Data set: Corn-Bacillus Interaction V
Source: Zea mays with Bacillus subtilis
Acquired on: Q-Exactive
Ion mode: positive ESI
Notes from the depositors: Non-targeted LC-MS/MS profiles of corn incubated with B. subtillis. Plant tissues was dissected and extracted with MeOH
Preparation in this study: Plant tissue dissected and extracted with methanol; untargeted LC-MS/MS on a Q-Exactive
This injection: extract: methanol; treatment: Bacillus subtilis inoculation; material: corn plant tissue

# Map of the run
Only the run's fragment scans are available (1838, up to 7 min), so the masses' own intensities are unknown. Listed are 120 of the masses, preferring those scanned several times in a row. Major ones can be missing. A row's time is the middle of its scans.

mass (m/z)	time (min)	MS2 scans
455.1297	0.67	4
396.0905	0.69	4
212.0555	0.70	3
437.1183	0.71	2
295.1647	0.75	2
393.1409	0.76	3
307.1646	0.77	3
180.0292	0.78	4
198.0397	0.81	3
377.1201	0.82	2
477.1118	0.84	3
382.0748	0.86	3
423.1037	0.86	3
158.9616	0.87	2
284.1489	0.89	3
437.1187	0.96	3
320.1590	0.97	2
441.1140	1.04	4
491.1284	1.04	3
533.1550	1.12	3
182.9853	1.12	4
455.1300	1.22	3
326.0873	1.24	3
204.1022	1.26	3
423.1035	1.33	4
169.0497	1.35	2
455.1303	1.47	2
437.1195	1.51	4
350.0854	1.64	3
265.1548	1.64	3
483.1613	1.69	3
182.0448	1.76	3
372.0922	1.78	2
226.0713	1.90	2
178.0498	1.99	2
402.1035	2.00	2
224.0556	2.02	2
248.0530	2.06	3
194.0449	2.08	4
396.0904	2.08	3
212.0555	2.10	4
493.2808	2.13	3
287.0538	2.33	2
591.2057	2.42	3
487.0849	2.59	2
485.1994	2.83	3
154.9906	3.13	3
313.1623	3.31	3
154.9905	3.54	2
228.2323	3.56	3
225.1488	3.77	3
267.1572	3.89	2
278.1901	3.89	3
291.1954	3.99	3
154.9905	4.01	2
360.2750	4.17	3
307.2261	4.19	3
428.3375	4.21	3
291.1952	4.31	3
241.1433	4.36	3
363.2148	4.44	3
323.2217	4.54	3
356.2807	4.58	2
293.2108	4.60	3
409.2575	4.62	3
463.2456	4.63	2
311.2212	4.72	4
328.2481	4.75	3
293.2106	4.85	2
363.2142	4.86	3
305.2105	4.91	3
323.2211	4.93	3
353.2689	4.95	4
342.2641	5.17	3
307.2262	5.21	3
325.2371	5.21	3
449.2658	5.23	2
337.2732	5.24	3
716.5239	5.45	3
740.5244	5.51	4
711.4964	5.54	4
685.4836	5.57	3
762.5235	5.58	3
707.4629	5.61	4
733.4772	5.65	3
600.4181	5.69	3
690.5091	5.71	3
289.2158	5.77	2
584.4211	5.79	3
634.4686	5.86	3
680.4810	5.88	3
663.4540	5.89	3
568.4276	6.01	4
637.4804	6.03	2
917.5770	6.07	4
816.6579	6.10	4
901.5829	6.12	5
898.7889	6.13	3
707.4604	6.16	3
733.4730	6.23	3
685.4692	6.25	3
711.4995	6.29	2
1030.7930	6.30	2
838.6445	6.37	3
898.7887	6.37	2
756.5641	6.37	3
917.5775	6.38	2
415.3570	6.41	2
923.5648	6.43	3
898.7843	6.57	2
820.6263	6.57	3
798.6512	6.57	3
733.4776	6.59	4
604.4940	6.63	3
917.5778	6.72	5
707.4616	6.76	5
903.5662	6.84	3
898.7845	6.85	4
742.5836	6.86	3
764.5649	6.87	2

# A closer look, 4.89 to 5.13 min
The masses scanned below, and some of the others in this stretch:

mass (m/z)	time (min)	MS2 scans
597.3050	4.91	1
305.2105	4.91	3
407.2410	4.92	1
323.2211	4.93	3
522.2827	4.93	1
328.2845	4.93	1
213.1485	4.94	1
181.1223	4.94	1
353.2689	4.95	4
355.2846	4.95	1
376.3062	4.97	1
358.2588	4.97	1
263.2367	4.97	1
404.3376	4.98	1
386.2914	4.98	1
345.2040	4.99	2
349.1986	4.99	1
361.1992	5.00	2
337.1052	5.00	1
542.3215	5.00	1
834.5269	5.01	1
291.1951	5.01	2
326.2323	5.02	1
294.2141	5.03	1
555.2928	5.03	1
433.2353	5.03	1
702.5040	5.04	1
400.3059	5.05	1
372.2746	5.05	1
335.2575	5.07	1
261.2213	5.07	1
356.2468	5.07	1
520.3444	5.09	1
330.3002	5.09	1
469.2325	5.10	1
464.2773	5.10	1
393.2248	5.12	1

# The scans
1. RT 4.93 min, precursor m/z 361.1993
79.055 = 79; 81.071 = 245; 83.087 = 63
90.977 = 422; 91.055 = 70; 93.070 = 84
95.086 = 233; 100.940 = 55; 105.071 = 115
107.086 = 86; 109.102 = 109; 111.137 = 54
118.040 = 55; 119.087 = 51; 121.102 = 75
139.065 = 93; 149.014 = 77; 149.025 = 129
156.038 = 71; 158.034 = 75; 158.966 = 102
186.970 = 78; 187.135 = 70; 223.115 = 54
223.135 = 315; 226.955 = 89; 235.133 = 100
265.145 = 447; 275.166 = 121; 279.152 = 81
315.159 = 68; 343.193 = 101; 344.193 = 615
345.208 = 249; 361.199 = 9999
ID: Ion formula probably C19H30NaO5+. This scan alone may not settle the call.

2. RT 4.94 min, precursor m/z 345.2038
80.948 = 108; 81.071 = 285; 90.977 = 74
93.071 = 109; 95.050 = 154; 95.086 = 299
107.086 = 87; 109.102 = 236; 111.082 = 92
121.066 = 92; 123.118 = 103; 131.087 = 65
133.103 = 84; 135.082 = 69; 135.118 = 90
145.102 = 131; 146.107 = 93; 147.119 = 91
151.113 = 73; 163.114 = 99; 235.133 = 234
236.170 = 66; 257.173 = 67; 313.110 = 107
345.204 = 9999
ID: Ion formula probably C19H30NaO4+. (p = 0.57).
Annotated peaks:
- 81.071 C6H9+
- 93.071 C7H9+
- 95.050 C6H7O+
- 95.086 C7H11+
- 107.086 C8H11+
- 109.102 C8H13+
- 135.118 C10H15+
- 151.113 C10H15O+ (C9H15NaO3 lost)
- 235.133 C14H19O3+ (C5H11NaO lost)
- 257.173 C12H26NaO4+ (C7H4 lost)
- 345.204 C19H30NaO4+ (precursor)

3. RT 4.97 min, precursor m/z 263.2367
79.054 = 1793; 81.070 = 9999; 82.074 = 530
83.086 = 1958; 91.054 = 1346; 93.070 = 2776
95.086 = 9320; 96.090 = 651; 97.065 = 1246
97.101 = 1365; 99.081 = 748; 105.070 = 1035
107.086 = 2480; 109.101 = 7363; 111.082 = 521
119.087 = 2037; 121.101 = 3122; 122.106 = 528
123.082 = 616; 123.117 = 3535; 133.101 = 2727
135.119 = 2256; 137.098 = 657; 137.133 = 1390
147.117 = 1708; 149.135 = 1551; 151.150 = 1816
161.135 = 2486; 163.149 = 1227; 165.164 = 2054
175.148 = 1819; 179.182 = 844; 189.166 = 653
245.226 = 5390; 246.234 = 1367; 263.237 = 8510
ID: The ion is C18H31O+. (p = 1.00). Class: Fatty Acyls.
Annotated peaks:
- 79.054 C6H7+ (C12H24O lost)
- 81.070 C6H9+ (C12H22O lost)
- 83.086 C6H11+ (C12H20O lost)
- 91.054 C7H7+ (C11H24O lost)
- 93.070 C7H9+ (C11H22O lost)
- 95.086 C7H11+ (C11H20O lost)
- 97.065 C6H9O+ (C12H22 lost)
- 97.101 C7H13+ (C11H18O lost)
- 99.081 C6H11O+ (C12H20 lost)
- 105.070 C8H9+ (C10H22O lost)
- 107.086 C8H11+ (C10H20O lost)
- 109.101 C8H13+ (C10H18O lost)
- 121.101 C9H13+ (C9H18O lost)
- 123.117 C9H15+ (C9H16O lost)
- 133.101 C10H13+ (C8H18O lost)
- 137.133 C10H17+ (C8H14O lost)
- 147.117 C11H15+ (C7H16O lost)
- 163.149 C12H19+ (C6H12O lost)
- 165.164 C12H21+ (C6H10O lost)
- 175.148 C13H19+ (C5H12O lost)
- 245.226 C18H29+ (H2O lost)
- 246.234 C18H30+•
- 263.237 C18H31O+ (precursor)

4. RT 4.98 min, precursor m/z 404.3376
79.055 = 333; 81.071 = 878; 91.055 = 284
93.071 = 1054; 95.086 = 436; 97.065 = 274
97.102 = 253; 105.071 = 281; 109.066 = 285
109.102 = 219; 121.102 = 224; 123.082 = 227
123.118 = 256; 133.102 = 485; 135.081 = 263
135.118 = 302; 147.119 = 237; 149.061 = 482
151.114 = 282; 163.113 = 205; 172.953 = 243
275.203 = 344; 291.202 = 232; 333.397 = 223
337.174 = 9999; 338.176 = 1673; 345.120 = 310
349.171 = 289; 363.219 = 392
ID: By mass alone: 93.071 C7H9+, 81.071 C6H9+.

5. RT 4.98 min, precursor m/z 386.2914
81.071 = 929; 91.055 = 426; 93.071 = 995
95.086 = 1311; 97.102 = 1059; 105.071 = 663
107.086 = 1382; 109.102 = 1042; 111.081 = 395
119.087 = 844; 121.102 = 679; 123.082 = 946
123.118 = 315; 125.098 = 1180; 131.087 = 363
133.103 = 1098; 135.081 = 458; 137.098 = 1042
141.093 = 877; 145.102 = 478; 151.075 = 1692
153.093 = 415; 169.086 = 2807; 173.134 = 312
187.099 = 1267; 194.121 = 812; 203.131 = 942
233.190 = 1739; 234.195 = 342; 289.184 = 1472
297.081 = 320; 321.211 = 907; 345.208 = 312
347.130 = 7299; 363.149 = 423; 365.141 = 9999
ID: Ion formula probably C21H40NO5+. This scan alone may not settle the call. Some main peaks are unassigned, so the spectrum may be mixed.

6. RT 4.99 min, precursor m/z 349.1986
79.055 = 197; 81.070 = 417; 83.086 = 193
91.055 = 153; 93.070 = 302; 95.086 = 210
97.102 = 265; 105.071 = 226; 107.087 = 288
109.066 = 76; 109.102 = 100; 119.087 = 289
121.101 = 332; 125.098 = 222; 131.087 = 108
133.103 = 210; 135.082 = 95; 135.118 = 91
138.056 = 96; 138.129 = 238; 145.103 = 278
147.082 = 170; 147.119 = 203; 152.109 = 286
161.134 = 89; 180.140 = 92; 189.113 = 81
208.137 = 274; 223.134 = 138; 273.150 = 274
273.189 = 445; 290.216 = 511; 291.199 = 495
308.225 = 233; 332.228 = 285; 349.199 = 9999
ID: Ion formula probably C18H30NaO5+. Another ion of the same compound would help confirm this.

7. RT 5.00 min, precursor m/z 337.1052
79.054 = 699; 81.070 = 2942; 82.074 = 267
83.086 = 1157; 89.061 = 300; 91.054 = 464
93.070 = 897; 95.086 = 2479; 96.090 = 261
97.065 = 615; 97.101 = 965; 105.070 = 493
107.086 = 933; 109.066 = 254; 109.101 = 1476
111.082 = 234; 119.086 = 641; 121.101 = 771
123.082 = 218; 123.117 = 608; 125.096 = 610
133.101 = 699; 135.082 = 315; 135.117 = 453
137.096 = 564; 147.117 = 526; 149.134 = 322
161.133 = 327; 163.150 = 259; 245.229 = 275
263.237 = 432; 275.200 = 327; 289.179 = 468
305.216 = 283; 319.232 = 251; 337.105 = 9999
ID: Likely formula C18H18O5 ([M+Na]+, ion C18H18NaO5+). (p = 0.79).
Annotated peaks:
- 79.054 C6H7+
- 81.070 C6H9+
- 83.086 C6H11+
- 91.054 C7H7+
- 93.070 C7H9+
- 95.086 C7H11+
- 97.065 C6H9O+
- 97.101 C7H13+
- 105.070 C8H9+
- 107.086 C8H11+
- 109.101 C8H13+
- 119.086 C9H11+
- 121.101 C9H13+
- 125.096 C8H13O+
- 133.101 C10H13+
- 135.117 C10H15+
- 137.096 C9H13O+
- 147.117 C11H15+ (C7H3NaO5 lost)
- 337.105 C18H18NaO5+ (precursor)

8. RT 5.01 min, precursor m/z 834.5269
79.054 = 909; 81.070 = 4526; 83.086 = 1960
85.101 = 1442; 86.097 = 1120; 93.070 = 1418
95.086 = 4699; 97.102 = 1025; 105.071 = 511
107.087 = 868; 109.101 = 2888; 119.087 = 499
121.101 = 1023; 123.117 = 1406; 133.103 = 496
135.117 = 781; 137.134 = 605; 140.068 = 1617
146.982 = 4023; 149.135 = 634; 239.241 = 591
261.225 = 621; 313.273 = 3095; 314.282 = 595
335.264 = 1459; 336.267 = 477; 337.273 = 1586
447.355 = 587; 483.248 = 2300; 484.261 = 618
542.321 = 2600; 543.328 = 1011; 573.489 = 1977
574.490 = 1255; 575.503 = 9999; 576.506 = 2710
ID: By mass alone: 135.117 C10H15+, 123.117 C9H15+, 121.101 C9H13+, 109.101 C8H13+, 95.086 C7H11+, 93.070 C7H9+, 86.097 C5H12N+, 85.101 C6H13+, 83.086 C6H11+, 81.070 C6H9+, 79.054 C6H7+.

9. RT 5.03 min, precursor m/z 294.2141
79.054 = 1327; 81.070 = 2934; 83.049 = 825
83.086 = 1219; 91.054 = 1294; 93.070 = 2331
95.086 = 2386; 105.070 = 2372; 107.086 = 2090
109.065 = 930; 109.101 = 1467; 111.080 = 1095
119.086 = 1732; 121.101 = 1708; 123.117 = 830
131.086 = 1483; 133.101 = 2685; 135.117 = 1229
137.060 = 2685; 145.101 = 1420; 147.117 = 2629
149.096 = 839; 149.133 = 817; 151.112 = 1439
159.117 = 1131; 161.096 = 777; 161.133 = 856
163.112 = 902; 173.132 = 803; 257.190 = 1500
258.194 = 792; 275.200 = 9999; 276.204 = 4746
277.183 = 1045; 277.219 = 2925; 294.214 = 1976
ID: The ion is C18H29O3+. What was isolated is the M+1 isotope of that ion. (p = 0.91)

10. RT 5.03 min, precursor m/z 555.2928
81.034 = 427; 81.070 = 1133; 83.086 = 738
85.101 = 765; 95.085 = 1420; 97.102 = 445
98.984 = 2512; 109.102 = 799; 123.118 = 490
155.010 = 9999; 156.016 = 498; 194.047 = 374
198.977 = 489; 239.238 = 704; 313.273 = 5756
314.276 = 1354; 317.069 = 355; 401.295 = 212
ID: Probably LPI 16:0, C25H49O12P, as [M+H-H2O]+. (p = 0.81).
Annotated peaks:
- 81.034 C5H5O+
- 81.070 C6H9+
- 83.086 C6H11+
- 85.101 C6H13+
- 95.085 C7H11+
- 97.102 C7H13+
- 98.984 H4O4P+
- 155.010 C3H8O5P+
- 239.238 C16H31O+
- 313.273 C19H37O3+

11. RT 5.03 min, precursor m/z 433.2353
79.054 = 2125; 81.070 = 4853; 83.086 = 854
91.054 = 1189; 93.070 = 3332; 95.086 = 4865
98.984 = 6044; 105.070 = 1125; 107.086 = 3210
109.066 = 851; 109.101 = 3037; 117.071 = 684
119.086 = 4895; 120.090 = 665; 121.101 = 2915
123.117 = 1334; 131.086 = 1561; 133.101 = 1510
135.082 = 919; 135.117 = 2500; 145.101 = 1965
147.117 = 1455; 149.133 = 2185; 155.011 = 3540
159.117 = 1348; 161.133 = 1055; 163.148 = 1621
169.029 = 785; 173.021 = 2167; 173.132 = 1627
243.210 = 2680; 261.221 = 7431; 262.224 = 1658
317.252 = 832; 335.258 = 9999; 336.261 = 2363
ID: Likely formula C21H37O7P ([M+H]+, ion C21H38O7P+). (p = 0.90). Class: Glycerophospholipids.
Annotated peaks:
- 79.054 C6H7+
- 81.070 C6H9+
- 83.086 C6H11+
- 91.054 C7H7+
- 93.070 C7H9+
- 95.086 C7H11+
- 98.984 H4O4P+
- 105.070 C8H9+
- 107.086 C8H11+
- 109.101 C8H13+
- 119.086 C9H11+
- 121.101 C9H13+
- 123.117 C9H15+
- 131.086 C10H11+
- 133.101 C10H13+
- 135.117 C10H15+
- 145.101 C11H13+
- 147.117 C11H15+
- 149.133 C11H17+
- 155.011 C3H8O5P+
- 159.117 C12H15+
- 161.133 C12H17+
- 163.148 C12H19+
- 173.021 C3H10O6P+
- 173.132 C13H17+
- 243.210 C18H27+
- 261.221 C18H29O+ (C3H9O6P lost)
- 335.258 C21H35O3+ (H3PO4 lost)

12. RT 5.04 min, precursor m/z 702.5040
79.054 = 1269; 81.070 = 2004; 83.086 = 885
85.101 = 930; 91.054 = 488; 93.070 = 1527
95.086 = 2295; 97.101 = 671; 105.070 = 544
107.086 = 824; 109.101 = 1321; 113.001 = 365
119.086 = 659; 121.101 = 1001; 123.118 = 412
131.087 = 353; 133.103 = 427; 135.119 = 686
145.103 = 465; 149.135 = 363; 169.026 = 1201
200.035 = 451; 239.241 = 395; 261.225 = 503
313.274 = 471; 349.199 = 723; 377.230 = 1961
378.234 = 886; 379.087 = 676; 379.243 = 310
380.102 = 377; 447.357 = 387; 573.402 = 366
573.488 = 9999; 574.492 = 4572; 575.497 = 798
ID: Ion formula probably C38H73NO8P+. (p = 0.68).
Candidates for C38H69O8P [M+NH4]+, with the chance of each:
- CCC=CCC=CCC=CCCCCCCCC(=O)OC(COC(=O)CCCCCCCCCCCCCCC)COP(=O)(O)OC, p=0.13
- none of these, p=0.87
Annotated peaks:
- 79.054 C6H7+
- 81.070 C6H9+
- 83.086 C6H11+
- 85.101 C6H13+
- 91.054 C7H7+
- 93.070 C7H9+
- 95.086 C7H11+
- 97.101 C7H13+
- 105.070 C8H9+
- 107.086 C8H11+
- 109.101 C8H13+
- 119.086 C9H11+
- 121.101 C9H13+
- 169.026 C4H10O5P+
- 200.035 C11H6NO3+
- 313.274 C19H37O3+
- 377.230 C22H33O5+
- 573.488 C37H65O4+

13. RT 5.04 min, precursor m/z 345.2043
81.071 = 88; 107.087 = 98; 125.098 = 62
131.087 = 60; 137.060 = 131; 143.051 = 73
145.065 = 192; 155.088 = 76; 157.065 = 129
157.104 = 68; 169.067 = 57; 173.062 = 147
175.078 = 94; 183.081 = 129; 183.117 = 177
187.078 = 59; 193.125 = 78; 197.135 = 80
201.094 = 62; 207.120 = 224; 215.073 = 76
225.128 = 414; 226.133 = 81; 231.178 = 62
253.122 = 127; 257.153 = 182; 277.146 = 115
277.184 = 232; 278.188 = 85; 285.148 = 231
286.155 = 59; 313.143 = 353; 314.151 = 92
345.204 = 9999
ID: Ion formula probably C19H30NaO4+. Another ion of the same compound would help confirm this.

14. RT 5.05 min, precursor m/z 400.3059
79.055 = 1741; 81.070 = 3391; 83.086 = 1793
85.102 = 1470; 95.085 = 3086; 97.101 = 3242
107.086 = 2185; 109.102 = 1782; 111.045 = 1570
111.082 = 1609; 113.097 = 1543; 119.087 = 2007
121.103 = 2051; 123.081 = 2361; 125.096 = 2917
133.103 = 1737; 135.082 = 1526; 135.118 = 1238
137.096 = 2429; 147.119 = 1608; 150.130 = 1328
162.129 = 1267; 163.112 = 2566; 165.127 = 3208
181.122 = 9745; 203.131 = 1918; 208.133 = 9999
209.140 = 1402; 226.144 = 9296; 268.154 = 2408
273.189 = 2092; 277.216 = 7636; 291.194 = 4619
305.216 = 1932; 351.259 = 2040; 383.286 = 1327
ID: Ion formula probably C22H42NO5+. (p = 0.88).
Annotated peaks:
- 79.055 C6H7+
- 81.070 C6H9+
- 83.086 C6H11+
- 85.102 C6H13+
- 95.085 C7H11+
- 97.101 C7H13+
- 107.086 C8H11+
- 109.102 C8H13+
- 123.081 C8H11O+
- 125.096 C8H13O+
- 137.096 C9H13O+
- 163.112 C11H15O+
- 165.127 C11H17O+
- 181.122 C11H17O2+
- 203.131 C13H17NO+•
- 208.133 C12H18NO2+
- 209.140 C9H21O5+ (C13H21N lost)
- 226.144 C12H20NO3+ (C10H22O2 lost)

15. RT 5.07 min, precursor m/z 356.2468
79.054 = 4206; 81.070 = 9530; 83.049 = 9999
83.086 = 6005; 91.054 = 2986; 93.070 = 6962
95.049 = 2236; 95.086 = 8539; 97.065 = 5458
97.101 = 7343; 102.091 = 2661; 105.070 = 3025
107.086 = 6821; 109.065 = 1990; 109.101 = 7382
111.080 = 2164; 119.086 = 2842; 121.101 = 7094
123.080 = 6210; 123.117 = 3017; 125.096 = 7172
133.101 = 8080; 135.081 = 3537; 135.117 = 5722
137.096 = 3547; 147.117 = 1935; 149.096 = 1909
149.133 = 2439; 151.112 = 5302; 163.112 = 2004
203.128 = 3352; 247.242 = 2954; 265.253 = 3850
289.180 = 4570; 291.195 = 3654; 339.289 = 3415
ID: By mass alone: 149.133 C11H17+, 147.117 C11H15+, 135.117 C10H15+, 133.101 C10H13+, 123.117 C9H15+, 121.101 C9H13+, 119.086 C9H11+, 109.101 C8H13+, 107.086 C8H11+, 105.070 C8H9+, 97.101 C7H13+, 95.086 C7H11+, 93.070 C7H9+, 91.054 C7H7+, 83.086 C6H11+, 81.070 C6H9+, 79.054 C6H7+. Commonly read as 91.054 (benzyl or tropylium), though other structures fit.

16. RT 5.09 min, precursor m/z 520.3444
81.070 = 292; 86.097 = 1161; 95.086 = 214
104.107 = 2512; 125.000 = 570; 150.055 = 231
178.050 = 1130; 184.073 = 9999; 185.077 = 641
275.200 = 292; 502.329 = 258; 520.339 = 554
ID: Likely formula C26H50NO7P ([M+H]+, ion C26H51NO7P+). (p = 0.95). Class: Glycerophospholipids.
Annotated peaks:
- 86.097 C5H12N+
- 104.107 C5H14NO+
- 125.000 C2H6O4P+
- 178.050 C9H8NO3+
- 184.073 C5H15NO4P+
- 520.339 C26H51NO7P+ (precursor)

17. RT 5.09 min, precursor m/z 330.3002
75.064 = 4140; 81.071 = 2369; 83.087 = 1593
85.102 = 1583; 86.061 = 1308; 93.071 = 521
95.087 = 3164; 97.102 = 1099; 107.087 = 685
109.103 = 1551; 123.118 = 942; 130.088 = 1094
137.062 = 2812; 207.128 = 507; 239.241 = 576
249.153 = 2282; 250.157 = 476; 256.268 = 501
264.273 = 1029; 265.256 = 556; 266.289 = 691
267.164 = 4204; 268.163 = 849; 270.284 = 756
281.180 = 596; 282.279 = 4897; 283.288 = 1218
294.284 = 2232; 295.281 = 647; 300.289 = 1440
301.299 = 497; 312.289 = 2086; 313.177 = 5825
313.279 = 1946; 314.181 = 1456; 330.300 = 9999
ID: The ion is C19H40NO3+. This scan alone may not settle the call.

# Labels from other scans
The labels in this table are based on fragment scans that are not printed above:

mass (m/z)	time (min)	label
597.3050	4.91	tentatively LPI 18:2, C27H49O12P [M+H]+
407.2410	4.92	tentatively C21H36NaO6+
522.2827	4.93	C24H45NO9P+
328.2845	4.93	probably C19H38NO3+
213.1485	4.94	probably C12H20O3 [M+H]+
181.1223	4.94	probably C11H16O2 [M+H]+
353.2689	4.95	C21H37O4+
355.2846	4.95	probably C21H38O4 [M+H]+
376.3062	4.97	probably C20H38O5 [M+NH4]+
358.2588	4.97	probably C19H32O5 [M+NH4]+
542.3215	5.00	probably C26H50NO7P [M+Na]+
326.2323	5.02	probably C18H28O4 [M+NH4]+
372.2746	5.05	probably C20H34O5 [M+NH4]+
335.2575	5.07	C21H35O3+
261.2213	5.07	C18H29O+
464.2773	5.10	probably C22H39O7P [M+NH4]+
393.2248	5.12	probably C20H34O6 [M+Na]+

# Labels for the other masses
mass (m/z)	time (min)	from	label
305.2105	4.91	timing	probably [M+H-2H2O]+ of the molecule that gives 358.2588 (C19H32O5)
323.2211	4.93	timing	probably [M+H-H2O]+ of the molecule that gives 358.2588 (C19H32O5)
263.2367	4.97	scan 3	C18H31O+
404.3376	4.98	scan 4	unknown
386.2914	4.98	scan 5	tentatively C21H40NO5+ (the spectrum may be mixed)
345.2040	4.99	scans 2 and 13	tentatively C19H30NaO4+
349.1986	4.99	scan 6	tentatively C18H30NaO5+
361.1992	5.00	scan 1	tentatively C19H30NaO5+
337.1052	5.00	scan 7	probably C18H18O5 [M+Na]+
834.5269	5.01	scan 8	unknown
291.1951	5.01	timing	probably [M+H-H2O]+ of the molecule that gives 326.2323 (C18H28O4)
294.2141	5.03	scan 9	perhaps an isotope peak of C18H29O3+
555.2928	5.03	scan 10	likely LPI 16:0, C25H49O12P [M+H-H2O]+
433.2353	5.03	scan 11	probably C21H37O7P [M+H]+
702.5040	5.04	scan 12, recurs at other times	tentatively C38H73NO8P+ (perhaps background, or a peak's tail)
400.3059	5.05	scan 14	tentatively C22H42NO5+
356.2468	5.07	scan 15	unknown
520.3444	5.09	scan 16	probably C26H50NO7P [M+H]+
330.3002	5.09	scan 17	probably C19H40NO3+
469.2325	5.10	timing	probably [M+Na]+ of the molecule that gives 464.2773 (C22H39O7P)

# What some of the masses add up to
- At 4.97 min, 3 masses probably come from one molecule, C19H32O5: 358.2588 [M+NH4]+, 323.2211 [M+H-H2O]+ and 305.2105 [M+H-2H2O]+.
- At 5.02 min, 2 masses probably come from one molecule, C18H28O4: 326.2323 [M+NH4]+ and 291.1951 [M+H-H2O]+.
- At 5.10 min, 2 masses probably come from one molecule, C22H39O7P: 464.2773 [M+NH4]+ and 469.2325 [M+Na]+.